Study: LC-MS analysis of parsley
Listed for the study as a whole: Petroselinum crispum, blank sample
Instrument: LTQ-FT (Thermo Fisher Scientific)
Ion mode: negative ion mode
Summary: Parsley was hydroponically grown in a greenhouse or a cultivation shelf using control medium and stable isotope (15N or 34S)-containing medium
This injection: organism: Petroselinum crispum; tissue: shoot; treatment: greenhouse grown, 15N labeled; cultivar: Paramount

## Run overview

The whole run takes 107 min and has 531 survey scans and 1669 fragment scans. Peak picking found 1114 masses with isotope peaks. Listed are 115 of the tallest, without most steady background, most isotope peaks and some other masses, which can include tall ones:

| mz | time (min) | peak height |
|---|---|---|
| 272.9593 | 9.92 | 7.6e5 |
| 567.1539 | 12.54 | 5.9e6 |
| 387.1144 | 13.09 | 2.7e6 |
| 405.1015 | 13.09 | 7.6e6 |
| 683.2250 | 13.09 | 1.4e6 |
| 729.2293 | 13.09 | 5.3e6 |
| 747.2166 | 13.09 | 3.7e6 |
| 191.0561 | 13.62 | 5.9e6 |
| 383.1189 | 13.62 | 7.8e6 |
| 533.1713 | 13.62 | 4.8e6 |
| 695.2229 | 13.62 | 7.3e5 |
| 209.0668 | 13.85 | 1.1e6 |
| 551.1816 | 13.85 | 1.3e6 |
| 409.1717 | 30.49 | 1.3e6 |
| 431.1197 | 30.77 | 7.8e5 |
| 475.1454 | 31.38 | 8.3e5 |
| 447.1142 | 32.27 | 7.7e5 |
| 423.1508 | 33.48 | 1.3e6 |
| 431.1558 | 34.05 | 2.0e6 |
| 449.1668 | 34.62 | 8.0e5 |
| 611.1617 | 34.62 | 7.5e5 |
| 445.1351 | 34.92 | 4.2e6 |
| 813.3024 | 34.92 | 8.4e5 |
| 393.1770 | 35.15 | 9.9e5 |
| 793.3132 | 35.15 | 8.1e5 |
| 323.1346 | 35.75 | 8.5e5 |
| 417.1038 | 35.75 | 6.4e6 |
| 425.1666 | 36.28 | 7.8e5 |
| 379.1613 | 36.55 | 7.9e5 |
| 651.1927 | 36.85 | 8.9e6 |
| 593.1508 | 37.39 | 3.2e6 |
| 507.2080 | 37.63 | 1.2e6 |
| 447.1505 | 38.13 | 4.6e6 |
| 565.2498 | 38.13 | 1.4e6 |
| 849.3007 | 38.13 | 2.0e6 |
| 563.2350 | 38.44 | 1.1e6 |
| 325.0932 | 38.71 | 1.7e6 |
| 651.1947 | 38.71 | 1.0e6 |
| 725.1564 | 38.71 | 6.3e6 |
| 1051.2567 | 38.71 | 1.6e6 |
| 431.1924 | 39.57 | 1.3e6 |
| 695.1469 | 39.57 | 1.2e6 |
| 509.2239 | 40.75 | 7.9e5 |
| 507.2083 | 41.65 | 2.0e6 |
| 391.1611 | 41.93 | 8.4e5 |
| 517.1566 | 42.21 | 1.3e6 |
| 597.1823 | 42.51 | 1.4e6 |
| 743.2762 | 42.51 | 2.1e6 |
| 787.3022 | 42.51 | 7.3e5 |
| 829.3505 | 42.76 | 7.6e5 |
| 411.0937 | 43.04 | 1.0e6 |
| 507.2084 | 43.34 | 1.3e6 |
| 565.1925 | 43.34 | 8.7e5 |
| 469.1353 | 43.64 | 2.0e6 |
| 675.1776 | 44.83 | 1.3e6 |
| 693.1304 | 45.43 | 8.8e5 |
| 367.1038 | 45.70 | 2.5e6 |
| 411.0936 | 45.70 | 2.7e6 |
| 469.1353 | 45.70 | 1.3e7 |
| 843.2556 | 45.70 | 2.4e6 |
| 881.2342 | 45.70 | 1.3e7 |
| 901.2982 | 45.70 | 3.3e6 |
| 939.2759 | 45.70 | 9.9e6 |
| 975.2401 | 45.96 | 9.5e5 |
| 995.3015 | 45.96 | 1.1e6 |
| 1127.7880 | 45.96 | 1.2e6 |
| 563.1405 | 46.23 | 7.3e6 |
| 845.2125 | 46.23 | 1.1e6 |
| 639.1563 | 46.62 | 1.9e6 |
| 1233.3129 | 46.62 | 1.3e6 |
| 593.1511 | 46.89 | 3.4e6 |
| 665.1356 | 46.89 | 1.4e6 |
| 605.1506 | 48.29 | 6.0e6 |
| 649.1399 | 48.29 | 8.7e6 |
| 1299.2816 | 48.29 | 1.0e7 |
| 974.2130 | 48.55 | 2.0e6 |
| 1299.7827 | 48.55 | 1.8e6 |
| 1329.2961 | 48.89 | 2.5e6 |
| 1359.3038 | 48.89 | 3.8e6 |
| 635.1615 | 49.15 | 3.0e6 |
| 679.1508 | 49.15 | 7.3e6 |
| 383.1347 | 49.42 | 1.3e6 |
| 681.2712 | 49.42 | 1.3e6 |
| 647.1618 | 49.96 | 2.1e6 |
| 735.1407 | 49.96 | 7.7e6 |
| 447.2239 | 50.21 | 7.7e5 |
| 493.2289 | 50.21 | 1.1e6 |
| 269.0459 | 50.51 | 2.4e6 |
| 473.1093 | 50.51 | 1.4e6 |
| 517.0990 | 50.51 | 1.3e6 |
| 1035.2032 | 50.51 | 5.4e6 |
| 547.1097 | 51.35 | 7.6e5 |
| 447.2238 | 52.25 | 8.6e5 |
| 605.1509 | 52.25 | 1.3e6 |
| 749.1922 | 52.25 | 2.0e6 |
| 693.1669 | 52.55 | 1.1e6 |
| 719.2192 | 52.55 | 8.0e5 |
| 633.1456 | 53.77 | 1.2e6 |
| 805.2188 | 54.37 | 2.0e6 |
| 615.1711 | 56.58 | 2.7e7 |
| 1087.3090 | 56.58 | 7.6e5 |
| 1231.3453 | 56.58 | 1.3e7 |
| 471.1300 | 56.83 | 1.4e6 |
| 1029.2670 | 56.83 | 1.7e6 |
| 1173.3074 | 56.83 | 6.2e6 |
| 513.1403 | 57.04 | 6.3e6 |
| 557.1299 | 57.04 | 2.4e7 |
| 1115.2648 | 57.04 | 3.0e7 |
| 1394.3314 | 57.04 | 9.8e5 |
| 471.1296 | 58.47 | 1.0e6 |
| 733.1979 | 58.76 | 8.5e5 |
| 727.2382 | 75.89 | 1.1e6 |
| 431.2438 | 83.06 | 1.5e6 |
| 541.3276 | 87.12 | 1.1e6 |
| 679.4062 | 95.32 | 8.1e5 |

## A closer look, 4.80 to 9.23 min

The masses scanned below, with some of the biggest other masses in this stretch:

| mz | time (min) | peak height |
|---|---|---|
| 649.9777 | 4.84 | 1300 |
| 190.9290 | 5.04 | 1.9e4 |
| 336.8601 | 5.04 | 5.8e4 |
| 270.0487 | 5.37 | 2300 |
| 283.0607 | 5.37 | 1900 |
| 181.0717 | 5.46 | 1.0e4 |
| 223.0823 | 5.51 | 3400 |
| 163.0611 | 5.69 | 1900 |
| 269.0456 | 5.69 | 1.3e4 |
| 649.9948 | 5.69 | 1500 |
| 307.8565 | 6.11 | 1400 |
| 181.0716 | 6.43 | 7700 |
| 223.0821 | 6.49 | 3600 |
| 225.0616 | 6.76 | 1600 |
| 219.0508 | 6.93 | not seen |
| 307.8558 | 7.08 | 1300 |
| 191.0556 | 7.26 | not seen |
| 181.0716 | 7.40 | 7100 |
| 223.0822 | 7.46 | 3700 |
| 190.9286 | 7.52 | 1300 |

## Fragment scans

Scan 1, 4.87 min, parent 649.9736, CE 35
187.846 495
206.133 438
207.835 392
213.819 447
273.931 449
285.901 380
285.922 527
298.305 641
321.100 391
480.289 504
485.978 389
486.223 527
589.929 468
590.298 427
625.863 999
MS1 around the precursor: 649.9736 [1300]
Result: Likely inorganic or metal-containing ion.

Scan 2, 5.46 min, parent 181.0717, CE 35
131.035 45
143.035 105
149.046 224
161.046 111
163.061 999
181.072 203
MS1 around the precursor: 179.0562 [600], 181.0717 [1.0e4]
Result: Likely Mannitol, OCC(O)C(O)C(O)C(O)CO or a close isomer (C6H14O6, [M-H]-).
Peak assignments:
  131.035 C5H7O4-
  149.046 C5H9O5-
  163.061 C6H11O5-
  181.072 C6H13O6- precursor

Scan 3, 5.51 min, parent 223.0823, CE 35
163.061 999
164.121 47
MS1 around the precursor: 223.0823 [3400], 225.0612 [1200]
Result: Tentative composition C8H15O7-.
Peak assignments:
  163.061 C6H11O5-

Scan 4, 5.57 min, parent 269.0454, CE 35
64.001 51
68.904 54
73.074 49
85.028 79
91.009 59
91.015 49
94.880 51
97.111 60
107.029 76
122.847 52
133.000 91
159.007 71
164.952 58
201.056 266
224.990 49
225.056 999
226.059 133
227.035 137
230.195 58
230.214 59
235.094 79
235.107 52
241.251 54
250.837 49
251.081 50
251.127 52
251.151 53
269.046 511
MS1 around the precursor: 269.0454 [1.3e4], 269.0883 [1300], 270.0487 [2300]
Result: Likely formula C15H10O5 ([M-H]-, ion C15H9O5-).
Possible structures for C15H10O5 [M-H]- (probability):
  2'-Hydroxydaidzein, O=c1c(-c2ccc(O)cc2O)coc2cc(O)ccc12 0.23
  3,5,7-trihydroxy-2-(4-hydroxyphenyl)inden-1-one, O=C1C(c2ccc(O)cc2)=C(O)c2cc(O)cc(O)c21 0.07
  Rheinanthrone, O=C(O)c1cc(O)c2c(c1)Cc1cccc(O)c1C2=O 0.07
  4,5,7-trihydroxy-3-phenylchromen-2-one, O=c1oc2cc(O)cc(O)c2c(O)c1-c1ccccc1 0.07
  3-(3,5-dihydroxyphenyl)-7-hydroxychromen-2-one, O=c1oc2cc(O)ccc2cc1-c1cc(O)cc(O)c1 0.04
  something else 0.52
Peak assignments:
  225.056 C14H9O3-
  227.035 C13H7O4-
  269.046 C15H9O5- precursor

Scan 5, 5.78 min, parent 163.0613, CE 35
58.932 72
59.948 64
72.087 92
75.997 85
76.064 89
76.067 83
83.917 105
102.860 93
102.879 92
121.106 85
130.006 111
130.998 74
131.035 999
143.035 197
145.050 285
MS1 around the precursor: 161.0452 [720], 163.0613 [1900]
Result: The ion is C6H11O5-.
Peak assignments:
  131.035 C5H7O4-
  145.050 C6H9O4-

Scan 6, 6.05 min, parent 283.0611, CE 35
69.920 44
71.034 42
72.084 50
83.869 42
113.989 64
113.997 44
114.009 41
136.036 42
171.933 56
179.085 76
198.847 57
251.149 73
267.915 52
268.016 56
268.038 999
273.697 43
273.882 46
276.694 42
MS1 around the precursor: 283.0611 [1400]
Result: Likely formula C16H12O5 ([M-H]-, ion C16H11O5-).
Possible structures for C16H12O5 [M-H]- (probability):
  Genkwanin, COc1cc(O)c2c(=O)cc(-c3ccc(O)cc3)oc2c1 0.12
  Acacetin, COc1ccc(-c2cc(=O)c3c(O)cc(O)cc3o2)cc1 0.07
  Oroxylin A, COc1c(O)cc2oc(-c3ccccc3)cc(=O)c2c1O 0.03
  wogonin, COc1c(O)cc(O)c2c(=O)cc(-c3ccccc3)oc12 0.03
  something else 0.75
Peak assignments:
  268.038 C15H8O5-•

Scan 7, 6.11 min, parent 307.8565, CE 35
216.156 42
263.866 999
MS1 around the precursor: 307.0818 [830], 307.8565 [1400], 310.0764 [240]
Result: Likely formula C7H5Br2NO3 ([M-H]-, ion C7H4Br2NO3-).
Possible structures for C7H5Br2NO3 [M-H]- (probability):
  2-amino-4,6-dibromo-3-hydroxybenzoic acid, Nc1c(O)c(Br)cc(Br)c1C(=O)O 0.20
  4-amino-3,5-dibromo-2-hydroxybenzoic acid, Nc1c(Br)cc(C(=O)O)c(O)c1Br 0.04
  something else 0.76
Peak assignments:
  263.866 C6H4Br2NO-

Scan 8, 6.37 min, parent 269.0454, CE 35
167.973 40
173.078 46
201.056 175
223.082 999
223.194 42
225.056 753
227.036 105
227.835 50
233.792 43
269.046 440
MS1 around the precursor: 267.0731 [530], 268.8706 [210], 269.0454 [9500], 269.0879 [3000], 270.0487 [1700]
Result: Likely formula C15H10O5 ([M-H]-, ion C15H9O5-). A better scan would help confirm this.
Possible structures for C15H10O5 [M-H]- (probability):
  3-(2,4-dihydroxyphenyl)-7-hydroxychromen-2-one, O=c1oc2cc(O)ccc2cc1-c1ccc(O)cc1O (in silico) 0.05
  Pelargonidin, [O-]c1cc2c(O)cc(O)cc2[o+]c1-c1ccc(O)cc1 0.04
  6,8-dihydroxy-3-(4-hydroxyphenyl)isochromen-1-one, O=c1oc(-c2ccc(O)cc2)cc2cc(O)cc(O)c12 0.04
  something else 0.87
Peak assignments:
  225.056 C14H9O3-
  227.036 C13H7O4-
  269.046 C15H9O5- precursor

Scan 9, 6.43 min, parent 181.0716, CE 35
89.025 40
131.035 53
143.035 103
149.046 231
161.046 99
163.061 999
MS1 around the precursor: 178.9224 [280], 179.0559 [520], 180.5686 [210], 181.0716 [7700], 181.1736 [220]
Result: Likely Mannitol, OCC(O)C(O)C(O)C(O)CO or a close isomer (C6H14O6, [M-H]-).
Peak assignments:
  89.025 C3H5O3-
  131.035 C5H7O4-
  149.046 C5H9O5-
  163.061 C6H11O5-

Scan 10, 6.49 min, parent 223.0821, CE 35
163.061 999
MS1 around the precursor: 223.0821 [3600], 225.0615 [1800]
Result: Tentative composition C8H15O7-.
Peak assignments:
  163.061 C6H11O5-

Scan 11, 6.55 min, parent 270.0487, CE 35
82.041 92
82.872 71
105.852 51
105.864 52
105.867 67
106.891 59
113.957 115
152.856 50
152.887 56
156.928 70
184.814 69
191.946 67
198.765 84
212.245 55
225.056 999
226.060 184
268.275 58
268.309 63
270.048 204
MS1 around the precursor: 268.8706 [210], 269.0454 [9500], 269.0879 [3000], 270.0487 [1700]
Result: Likely formula C15H10O5 ([M-H]-, ion C15H9O5-). What was isolated is the M+1 isotope of that ion.

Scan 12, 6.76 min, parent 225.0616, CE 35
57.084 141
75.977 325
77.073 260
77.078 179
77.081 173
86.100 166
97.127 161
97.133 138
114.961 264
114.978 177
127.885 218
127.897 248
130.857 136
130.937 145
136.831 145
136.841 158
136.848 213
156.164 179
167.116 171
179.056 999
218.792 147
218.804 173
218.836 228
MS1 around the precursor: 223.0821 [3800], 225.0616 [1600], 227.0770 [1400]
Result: The ion is C7H13O8-. Some main peaks are unassigned, so the spectrum may be mixed.

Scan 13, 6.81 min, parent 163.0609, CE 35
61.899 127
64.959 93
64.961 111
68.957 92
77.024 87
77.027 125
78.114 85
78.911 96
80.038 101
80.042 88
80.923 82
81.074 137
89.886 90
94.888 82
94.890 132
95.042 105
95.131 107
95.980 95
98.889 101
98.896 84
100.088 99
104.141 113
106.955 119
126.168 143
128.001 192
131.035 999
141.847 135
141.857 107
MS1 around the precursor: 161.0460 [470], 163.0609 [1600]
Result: Tentative composition C6H11O5-. Some main peaks are unassigned, so the spectrum may be mixed.

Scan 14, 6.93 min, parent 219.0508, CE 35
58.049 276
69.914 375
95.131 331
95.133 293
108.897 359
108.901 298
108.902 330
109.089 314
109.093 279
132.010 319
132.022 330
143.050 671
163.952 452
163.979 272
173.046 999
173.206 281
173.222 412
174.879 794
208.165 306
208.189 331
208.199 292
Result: The ion is C8H11O7-. Some main peaks are unassigned, so the spectrum may be mixed.

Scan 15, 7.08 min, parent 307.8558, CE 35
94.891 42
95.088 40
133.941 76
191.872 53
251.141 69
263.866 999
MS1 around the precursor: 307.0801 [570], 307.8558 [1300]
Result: Likely formula C7H5Br2NO3 ([M-H]-, ion C7H4Br2NO3-).
Possible structures for C7H5Br2NO3 [M-H]- (probability):
  2-amino-4,6-dibromo-3-hydroxybenzoic acid, Nc1c(O)c(Br)cc(Br)c1C(=O)O 0.20
  4-amino-3,5-dibromo-2-hydroxybenzoic acid, Nc1c(Br)cc(C(=O)O)c(O)c1Br 0.04
  something else 0.76
Peak assignments:
  263.866 C6H4Br2NO-

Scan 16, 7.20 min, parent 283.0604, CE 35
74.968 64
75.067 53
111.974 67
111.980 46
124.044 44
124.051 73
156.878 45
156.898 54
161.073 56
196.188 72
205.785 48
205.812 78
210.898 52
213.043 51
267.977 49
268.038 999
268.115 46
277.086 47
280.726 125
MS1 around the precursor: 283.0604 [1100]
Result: Likely formula C16H12O5 ([M-H]-, ion C16H11O5-).
Possible structures for C16H12O5 [M-H]- (probability):
  Genkwanin, COc1cc(O)c2c(=O)cc(-c3ccc(O)cc3)oc2c1 0.11
  Acacetin, COc1ccc(-c2cc(=O)c3c(O)cc(O)cc3o2)cc1 0.04
  something else 0.85
Peak assignments:
  268.038 C15H8O5-•

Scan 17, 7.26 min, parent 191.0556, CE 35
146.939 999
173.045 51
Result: Tentative composition C7H11O6-. Some main peaks are unassigned, so the spectrum may be mixed.

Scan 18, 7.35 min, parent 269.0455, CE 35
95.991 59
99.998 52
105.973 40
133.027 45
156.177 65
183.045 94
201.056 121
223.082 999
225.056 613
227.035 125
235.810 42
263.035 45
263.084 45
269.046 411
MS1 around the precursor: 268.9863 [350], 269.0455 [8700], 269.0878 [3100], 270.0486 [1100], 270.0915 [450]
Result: The ion is C15H9O5-. A better scan would help confirm this.

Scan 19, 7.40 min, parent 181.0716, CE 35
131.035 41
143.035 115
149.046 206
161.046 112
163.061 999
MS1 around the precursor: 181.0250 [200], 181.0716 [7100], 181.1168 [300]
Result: Likely Mannitol, OCC(O)C(O)C(O)C(O)CO or a close isomer (C6H14O6, [M-H]-). Likely class: Organooxygen compounds.
Peak assignments:
  131.035 C5H7O4-
  149.046 C5H9O5-
  163.061 C6H11O5-

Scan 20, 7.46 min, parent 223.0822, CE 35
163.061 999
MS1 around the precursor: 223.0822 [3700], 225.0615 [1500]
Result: The ion is C8H15O7-.
Peak assignments:
  163.061 C6H11O5-

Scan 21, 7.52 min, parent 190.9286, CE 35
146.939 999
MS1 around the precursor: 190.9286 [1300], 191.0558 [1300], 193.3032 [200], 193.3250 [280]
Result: Likely inorganic or metal-containing ion. The spectrum may be mixed.

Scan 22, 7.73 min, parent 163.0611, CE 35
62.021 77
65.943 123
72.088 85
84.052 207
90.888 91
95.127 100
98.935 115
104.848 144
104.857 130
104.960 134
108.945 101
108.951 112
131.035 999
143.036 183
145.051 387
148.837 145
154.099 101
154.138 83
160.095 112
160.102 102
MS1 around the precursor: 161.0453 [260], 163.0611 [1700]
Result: The ion is C6H11O5-.

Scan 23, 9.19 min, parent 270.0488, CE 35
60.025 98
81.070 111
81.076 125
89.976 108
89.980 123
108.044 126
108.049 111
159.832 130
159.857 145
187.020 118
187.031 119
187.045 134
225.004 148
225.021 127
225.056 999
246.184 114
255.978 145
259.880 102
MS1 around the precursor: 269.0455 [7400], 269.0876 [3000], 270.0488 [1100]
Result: Tentative composition C15H9O5-. What was isolated is the M+1 isotope of that ion.

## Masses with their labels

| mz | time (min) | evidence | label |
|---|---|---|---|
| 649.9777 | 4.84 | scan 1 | probably an inorganic or metal-containing ion |
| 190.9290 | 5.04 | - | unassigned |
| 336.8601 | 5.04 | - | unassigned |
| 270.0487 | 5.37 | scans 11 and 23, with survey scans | probably an isotope peak of 269.0456 |
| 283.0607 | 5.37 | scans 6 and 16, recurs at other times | probably C16H12O5 [M-H]- (perhaps background, or a peak's tail) |
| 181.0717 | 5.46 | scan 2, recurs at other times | likely Mannitol or an isomer, C6H14O6 [M-H]- (perhaps background, or a peak's tail) |
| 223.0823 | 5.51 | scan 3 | tentatively C8H15O7- |
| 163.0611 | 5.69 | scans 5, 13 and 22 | C6H11O5- |
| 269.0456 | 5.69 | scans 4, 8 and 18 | probably C15H10O5 [M-H]- |
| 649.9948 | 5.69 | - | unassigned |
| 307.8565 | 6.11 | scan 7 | probably C7H5Br2NO3 [M-H]- |
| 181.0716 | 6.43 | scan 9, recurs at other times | likely Mannitol or an isomer, C6H14O6 [M-H]- (perhaps background, or a peak's tail) |
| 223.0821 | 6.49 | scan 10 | tentatively C8H15O7- |
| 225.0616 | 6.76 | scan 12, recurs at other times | probably C7H13O8- (the spectrum may be mixed) (perhaps background, or a peak's tail) |
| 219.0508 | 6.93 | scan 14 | probably C8H11O7- (the spectrum may be mixed) (not in the survey scan, so doubtful) |
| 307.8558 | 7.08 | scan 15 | probably C7H5Br2NO3 [M-H]- |
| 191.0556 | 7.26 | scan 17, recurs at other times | tentatively C7H11O6- (the spectrum may be mixed) (not in the survey scan, so doubtful) (perhaps background, or a peak's tail) |
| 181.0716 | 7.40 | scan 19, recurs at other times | likely Mannitol or an isomer, C6H14O6 [M-H]- (perhaps background, or a peak's tail) |
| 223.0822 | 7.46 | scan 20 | C8H15O7- |
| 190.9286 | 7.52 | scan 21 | probably an inorganic or metal-containing ion |